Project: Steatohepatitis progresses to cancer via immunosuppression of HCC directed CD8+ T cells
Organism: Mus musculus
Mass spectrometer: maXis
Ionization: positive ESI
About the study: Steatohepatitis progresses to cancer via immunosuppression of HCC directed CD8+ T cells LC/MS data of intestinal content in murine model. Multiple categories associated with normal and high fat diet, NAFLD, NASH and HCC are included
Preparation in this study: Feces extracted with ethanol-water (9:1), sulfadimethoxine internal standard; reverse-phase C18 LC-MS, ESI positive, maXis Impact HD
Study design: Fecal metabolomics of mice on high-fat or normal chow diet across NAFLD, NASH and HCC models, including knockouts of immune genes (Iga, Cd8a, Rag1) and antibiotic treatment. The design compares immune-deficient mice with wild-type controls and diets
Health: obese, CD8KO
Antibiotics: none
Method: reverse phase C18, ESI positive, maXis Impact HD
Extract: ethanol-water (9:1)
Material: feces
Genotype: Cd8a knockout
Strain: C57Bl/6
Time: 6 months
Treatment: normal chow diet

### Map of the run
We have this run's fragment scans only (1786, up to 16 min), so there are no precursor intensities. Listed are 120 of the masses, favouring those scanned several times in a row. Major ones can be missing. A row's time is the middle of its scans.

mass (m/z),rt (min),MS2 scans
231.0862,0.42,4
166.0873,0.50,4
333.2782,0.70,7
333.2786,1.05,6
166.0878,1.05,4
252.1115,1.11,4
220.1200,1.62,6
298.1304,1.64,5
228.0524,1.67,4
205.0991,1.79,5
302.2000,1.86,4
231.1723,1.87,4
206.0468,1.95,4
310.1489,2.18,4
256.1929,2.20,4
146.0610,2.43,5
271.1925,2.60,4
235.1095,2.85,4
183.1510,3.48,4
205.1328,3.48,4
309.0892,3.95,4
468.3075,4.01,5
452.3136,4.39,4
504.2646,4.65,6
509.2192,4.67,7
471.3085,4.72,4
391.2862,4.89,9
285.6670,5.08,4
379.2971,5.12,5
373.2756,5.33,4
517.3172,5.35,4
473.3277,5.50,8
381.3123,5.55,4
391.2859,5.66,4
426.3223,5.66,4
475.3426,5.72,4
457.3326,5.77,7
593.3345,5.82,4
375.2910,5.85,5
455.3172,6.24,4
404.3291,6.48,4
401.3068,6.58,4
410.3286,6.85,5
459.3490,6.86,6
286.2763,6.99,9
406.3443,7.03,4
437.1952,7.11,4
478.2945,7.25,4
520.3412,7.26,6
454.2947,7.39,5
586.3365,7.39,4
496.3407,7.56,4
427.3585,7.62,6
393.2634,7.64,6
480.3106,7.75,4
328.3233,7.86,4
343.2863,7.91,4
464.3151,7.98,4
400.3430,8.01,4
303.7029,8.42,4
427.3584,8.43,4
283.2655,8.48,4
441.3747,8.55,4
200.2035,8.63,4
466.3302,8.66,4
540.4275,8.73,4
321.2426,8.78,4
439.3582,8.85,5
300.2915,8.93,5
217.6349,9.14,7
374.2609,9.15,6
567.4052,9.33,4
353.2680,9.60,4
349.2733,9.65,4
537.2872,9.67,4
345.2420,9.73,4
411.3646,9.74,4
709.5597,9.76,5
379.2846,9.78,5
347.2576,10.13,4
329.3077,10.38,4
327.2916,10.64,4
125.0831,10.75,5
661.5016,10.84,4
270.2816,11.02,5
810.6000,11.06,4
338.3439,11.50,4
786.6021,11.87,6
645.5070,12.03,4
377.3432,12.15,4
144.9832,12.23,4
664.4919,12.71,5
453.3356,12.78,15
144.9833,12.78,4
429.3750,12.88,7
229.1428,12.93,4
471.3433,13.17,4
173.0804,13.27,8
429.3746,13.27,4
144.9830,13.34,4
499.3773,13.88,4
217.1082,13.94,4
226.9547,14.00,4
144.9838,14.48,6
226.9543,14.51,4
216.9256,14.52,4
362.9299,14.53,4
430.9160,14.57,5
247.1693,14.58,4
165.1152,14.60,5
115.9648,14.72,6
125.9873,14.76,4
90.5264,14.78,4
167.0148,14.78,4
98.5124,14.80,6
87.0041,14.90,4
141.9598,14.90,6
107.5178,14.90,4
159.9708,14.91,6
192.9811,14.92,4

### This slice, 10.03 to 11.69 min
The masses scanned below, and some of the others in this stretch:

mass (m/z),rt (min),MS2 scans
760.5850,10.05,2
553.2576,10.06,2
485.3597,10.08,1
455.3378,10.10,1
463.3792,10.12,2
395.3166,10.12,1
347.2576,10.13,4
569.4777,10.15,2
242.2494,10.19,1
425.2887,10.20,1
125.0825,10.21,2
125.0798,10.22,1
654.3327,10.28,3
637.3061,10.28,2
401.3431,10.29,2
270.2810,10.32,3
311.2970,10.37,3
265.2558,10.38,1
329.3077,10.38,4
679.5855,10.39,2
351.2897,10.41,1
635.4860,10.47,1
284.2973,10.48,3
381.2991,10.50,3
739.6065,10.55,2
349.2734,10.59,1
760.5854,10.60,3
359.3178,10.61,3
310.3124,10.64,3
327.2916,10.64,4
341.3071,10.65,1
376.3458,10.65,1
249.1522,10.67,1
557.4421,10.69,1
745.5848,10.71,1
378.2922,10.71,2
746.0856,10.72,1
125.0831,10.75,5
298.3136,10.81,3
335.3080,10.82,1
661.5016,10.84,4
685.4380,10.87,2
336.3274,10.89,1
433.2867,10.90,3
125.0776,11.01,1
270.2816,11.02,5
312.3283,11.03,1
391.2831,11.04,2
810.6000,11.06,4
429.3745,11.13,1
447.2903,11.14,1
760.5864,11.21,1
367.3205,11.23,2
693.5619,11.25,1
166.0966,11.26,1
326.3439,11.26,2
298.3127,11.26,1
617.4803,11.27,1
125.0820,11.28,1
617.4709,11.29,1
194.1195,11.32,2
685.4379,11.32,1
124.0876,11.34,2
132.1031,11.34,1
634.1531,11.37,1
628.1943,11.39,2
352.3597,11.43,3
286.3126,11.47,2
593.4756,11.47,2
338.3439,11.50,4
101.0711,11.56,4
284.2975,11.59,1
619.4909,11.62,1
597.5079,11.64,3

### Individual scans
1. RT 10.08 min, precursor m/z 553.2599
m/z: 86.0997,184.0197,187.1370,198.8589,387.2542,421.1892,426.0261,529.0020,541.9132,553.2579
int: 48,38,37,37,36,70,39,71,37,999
Tentative composition C34H34N4NaO2+. This ion alone may not settle the call.

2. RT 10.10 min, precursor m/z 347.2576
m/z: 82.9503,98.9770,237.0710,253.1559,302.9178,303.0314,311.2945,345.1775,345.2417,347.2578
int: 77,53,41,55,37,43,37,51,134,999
Tentative composition C20H36NaO3+. A better scan would help confirm this.

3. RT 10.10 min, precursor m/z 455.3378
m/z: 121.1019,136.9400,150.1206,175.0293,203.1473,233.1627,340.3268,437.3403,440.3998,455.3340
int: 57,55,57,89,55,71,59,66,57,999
Tentative composition C24H48NaO6+. This ion alone may not settle the call.

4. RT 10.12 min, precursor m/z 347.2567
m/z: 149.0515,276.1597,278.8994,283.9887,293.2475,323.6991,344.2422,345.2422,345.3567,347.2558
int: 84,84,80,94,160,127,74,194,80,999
Tentative composition C20H36NaO3+. A better scan would help confirm this.

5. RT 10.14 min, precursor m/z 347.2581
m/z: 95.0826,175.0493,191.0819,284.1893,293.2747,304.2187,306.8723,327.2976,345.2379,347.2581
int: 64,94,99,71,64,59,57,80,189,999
Tentative composition C20H36NaO3+. A better scan would help confirm this.

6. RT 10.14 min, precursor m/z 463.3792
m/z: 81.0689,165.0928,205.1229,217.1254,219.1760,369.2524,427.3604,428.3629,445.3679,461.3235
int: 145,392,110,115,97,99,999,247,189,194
Tentative composition C29H51O4+. (p = 0.84).
Annotated peaks: 445.3679 C29H49O3+ (loss of H2O); 427.3604 C29H47O2+ (loss of 2 H2O); 219.1760 C15H23O+; 205.1229 C13H17O2+; 81.0689 C6H9+

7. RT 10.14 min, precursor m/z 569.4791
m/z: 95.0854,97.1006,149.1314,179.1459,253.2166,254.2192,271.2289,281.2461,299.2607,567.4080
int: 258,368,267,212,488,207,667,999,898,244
Fragments with one fitting formula: 97.1006 C7H13+.

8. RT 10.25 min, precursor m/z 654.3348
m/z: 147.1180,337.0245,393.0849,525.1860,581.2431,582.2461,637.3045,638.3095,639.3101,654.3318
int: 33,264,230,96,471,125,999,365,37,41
Neutral losses: NH3 to 637.3045. Tentative formulas, best first: C35H48N3O9+, score 0.12; C36H46F2N3O6+, score 0.10.

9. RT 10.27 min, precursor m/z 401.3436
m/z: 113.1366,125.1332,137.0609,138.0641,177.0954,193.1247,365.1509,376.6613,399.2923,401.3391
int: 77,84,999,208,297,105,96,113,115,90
Ion formula C27H45O2+; adduct and structure open. A better scan would help confirm this. (p = 0.95).
Annotated peaks: 401.3391 C27H45O2+ (precursor); 137.0609 C8H9O2+; 125.1332 C9H17+

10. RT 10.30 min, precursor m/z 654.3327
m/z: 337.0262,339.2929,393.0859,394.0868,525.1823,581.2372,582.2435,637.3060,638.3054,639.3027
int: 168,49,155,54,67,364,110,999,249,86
Tentative composition C33H54NO8P2+. The call may need more than this one scan. (p = 0.64).
Annotated peaks: 638.3054 C32H50NO8P2+ (loss of CH4); 637.3060 C33H51O8P2+ (loss of NH3); 581.2372 C29H43O8P2+ (loss of C4H11N); 525.1823 C25H35O8P2+; 393.0859 C15H23O8P2+

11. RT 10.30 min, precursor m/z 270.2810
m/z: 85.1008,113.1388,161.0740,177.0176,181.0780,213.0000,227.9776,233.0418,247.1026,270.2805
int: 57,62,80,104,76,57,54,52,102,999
Tentative composition C17H36NO+. A better scan would help confirm this.

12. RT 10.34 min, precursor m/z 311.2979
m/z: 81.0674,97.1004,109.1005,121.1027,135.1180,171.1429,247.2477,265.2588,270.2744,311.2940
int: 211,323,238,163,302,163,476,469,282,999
Ion formula C20H39O2+; adduct and structure open. A better scan would help confirm this.

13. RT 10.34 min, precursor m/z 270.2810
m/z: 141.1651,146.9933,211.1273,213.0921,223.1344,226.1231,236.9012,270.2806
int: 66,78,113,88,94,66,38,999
Tentative composition C17H36NO+. A better scan would help confirm this.

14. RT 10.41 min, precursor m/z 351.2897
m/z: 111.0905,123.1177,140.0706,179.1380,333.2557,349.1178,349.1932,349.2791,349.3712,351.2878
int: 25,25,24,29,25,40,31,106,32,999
Ion formula C20H40NaO3+; adduct and structure open. This ion alone may not settle the call.

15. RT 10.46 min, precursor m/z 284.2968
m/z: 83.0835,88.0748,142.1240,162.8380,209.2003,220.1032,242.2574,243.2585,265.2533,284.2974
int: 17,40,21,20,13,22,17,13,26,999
Ion formula C18H38NO+; adduct and structure open. A better scan would help confirm this.

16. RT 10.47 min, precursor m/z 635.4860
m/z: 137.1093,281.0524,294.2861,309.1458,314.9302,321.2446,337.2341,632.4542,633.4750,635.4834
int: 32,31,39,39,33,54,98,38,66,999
Tentative composition C36H68NaO7+. A better scan would help confirm this.

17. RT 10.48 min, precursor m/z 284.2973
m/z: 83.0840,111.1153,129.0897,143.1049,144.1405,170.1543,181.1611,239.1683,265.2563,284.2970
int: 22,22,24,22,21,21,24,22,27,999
Ion formula C18H38NO+; adduct and structure open. A better scan would help confirm this.

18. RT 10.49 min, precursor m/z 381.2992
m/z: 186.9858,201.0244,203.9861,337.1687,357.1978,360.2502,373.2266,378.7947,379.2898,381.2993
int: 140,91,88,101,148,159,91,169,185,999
Tentative composition C21H42NaO4+. A better scan would help confirm this.

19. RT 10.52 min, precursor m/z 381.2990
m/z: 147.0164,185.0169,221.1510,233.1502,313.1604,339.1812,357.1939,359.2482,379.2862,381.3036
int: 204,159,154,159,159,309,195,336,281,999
Not annotated.

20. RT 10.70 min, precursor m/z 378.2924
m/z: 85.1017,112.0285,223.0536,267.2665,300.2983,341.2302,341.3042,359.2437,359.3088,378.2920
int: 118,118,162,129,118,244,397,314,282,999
Fragments with one fitting formula: 85.1017 C6H13+.

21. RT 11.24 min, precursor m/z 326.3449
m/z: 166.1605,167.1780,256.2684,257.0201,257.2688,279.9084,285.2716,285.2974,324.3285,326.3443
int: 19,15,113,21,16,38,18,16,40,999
Ion formula C21H44NO+; adduct and structure open. A better scan would help confirm this.

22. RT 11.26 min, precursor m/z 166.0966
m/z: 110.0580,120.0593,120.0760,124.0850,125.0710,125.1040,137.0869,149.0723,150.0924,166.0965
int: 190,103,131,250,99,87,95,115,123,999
Tentative composition C8H12N3O+. A better scan would help confirm this.

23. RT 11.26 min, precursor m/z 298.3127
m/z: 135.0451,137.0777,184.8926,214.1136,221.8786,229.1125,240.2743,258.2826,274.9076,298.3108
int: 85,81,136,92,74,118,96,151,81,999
Tentative composition C19H40NO+. A better scan would help confirm this.

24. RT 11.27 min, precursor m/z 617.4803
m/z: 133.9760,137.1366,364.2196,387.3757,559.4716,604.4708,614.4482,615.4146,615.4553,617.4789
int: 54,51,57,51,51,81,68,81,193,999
Tentative composition C36H66NaO6+. A better scan would help confirm this.

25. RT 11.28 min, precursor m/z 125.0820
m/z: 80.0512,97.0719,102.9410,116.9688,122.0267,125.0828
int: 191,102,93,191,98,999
Reads as inorganic or metal-containing ion. A better scan would help confirm this. (p = 0.69)

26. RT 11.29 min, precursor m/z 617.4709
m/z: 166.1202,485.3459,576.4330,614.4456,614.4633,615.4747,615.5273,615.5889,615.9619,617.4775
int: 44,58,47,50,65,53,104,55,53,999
Tentative composition C36H66NaO6+. A better scan would help confirm this.

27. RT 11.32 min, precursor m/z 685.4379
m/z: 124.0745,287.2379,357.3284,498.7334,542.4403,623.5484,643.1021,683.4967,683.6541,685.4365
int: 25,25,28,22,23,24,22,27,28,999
Tentative composition C42H63NaO4P+. This ion alone may not settle the call.

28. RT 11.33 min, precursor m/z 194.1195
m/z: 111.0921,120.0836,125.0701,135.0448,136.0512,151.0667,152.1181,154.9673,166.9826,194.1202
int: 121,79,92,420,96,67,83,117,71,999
Neutral losses: C3H9N to 135.0448. Tentative formulas, best first: C11H16NO2+, score 0.18.

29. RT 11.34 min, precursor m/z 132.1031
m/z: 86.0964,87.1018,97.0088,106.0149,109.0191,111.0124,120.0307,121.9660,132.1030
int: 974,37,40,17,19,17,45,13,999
Likely formula C6H13NO2 ([M+H]+, ion C6H14NO2+). (p = 0.85). Likely class: Carboxylic acids and derivatives. A better scan would help confirm this.
Annotated peaks: 132.1030 C6H14NO2+ (precursor); 86.0964 C5H12N+ (loss of CH2O2)
Possible structures for C6H13NO2 [M+H]+ (probability): Leucine, CC(C)CC(N)C(=O)O, p=0.25; other, p=0.75

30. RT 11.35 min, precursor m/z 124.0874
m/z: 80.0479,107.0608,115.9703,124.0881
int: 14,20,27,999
Likely formula C6H9N3 ([M+H]+, ion C6H10N3+). (p = 0.83).
Annotated peaks: 124.0881 C6H10N3+ (precursor); 107.0608 C6H7N2+ (loss of NH3); 80.0479 C5H6N+ (loss of CH4N2)
Possible structures for C6H9N3 [M+H]+ (probability): benzene-1,2,4-triamine, Nc1ccc(N)c(N)c1, p=0.41; benzene-1,2,3-triamine, Nc1cccc(N)c1N, p=0.08; pyridin-3-ylmethanediamine, NC(N)c1cccnc1, p=0.04; other, p=0.47

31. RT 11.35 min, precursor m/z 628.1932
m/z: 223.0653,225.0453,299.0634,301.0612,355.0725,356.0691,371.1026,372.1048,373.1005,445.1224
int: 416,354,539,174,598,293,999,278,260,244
Reads as siloxane background ion. (p = 0.95)

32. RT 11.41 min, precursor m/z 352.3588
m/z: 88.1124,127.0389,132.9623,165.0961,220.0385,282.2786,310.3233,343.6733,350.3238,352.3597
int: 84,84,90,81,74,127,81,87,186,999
Tentative composition C23H46NO+. A better scan would help confirm this.

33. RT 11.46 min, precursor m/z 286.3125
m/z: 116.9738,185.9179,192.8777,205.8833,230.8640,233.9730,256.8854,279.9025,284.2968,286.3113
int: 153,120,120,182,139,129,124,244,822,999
Tentative composition C18H40NO+. A better scan would help confirm this.

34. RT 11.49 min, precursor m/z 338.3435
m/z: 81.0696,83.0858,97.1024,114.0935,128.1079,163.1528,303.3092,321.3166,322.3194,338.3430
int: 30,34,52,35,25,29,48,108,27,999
Tentatively the lipid FA 22:1 amide (C22H43NO, [M+H]+). (p = 0.57).
Annotated peaks: 338.3430 C22H44NO+ (precursor); 321.3166 C22H41O+ (loss of NH3); 128.1079 C7H14NO+; 97.1024 C7H13+; 83.0858 C6H11+; 81.0696 C6H9+

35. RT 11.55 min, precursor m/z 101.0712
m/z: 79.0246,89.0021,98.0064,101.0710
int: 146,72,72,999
Tentative composition C4H9N2O+. A better scan would help confirm this.

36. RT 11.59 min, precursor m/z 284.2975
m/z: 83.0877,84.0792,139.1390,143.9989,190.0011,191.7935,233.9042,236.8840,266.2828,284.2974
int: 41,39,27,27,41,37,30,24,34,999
Tentative composition C18H38NO+. A better scan would help confirm this.

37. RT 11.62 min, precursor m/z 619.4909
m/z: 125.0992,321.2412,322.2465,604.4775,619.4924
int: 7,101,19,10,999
Tentative composition C36H68NaO6+. A better scan would help confirm this. (p = 0.80)

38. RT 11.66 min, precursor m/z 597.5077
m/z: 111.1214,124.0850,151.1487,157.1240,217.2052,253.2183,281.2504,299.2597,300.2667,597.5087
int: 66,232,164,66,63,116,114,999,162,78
Tentative composition C36H69O6+. A better scan would help confirm this. (p = 0.80).
Annotated peaks: 597.5087 C36H69O6+ (precursor); 299.2597 C18H35O3+; 281.2504 C18H33O2+; 253.2183 C16H29O2+; 151.1487 C11H19+

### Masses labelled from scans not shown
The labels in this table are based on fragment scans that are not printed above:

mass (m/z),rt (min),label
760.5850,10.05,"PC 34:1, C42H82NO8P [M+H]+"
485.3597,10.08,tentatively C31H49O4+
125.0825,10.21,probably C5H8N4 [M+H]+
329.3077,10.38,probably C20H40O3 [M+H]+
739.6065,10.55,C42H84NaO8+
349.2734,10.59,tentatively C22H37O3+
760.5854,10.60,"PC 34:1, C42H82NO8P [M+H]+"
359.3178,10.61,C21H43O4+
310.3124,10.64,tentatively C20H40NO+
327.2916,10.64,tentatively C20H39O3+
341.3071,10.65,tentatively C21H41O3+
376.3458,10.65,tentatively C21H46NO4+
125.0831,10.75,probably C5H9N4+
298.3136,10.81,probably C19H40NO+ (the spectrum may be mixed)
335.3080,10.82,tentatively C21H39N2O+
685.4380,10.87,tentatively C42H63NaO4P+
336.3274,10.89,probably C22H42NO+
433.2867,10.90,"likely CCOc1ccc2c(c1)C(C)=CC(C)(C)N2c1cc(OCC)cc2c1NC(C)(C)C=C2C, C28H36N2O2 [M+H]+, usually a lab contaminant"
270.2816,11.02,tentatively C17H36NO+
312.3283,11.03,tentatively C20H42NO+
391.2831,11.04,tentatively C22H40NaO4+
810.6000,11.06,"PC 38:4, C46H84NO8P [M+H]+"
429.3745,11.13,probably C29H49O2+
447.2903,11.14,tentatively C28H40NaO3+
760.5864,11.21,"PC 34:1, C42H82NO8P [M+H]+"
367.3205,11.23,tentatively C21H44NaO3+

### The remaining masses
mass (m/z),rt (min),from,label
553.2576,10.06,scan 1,tentatively C34H34N4NaO2+
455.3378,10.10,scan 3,tentatively C24H48NaO6+
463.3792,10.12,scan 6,tentatively C29H51O4+
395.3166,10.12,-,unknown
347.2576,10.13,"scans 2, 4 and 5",tentatively C20H36NaO3+
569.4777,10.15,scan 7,unknown
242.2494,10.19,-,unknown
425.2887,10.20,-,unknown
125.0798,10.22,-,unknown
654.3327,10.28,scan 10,tentatively C33H54NO8P2+
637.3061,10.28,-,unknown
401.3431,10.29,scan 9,probably C27H45O2+
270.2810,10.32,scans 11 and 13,tentatively C17H36NO+
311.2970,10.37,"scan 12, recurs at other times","probably C20H39O2+ (perhaps background, or a peak's tail)"
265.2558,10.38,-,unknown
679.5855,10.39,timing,probably [2M+Na]+ of the molecule that gives 329.3077 (C20H40O3)
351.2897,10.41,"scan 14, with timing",probably [M+Na]+ of the molecule that gives 329.3077 (C20H40O3)
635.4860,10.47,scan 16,tentatively C36H68NaO7+
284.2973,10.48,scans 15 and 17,probably C18H38NO+
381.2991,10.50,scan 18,tentatively C21H42NaO4+
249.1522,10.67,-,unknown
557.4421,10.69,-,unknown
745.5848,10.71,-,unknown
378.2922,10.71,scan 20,unknown
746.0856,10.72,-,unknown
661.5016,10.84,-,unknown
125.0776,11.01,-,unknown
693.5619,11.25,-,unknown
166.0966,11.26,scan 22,tentatively C8H12N3O+
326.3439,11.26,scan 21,probably C21H44NO+
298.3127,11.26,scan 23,tentatively C19H40NO+
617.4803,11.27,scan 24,tentatively C36H66NaO6+
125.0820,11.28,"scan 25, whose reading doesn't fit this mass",unknown
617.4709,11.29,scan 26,tentatively C36H66NaO6+
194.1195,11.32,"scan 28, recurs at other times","unknown (perhaps background, or a peak's tail)"
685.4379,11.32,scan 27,tentatively C42H63NaO4P+
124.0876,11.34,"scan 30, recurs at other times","probably C6H9N3 [M+H]+ (perhaps background, or a peak's tail)"
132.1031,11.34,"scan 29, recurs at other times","probably C6H13NO2 [M+H]+ (perhaps background, or a peak's tail)"
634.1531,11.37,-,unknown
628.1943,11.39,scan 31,probably a siloxane background ion
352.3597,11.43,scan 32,tentatively C23H46NO+
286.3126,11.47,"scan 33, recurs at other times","tentatively C18H40NO+ (perhaps background, or a peak's tail)"
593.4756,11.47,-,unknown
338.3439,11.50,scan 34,"tentatively FA 22:1 amide, C22H43NO [M+H]+, usually a lab contaminant"
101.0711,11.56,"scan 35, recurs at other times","tentatively C4H9N2O+ (perhaps background, or a peak's tail)"
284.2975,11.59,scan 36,tentatively C18H38NO+
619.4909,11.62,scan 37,tentatively C36H68NaO6+
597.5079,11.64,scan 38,tentatively C36H69O6+

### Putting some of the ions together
- At 10.38 min, 3 masses probably come from one molecule, C20H40O3: 329.3077 [M+H]+, 351.2897 [M+Na]+ and 679.5855 [2M+Na]+.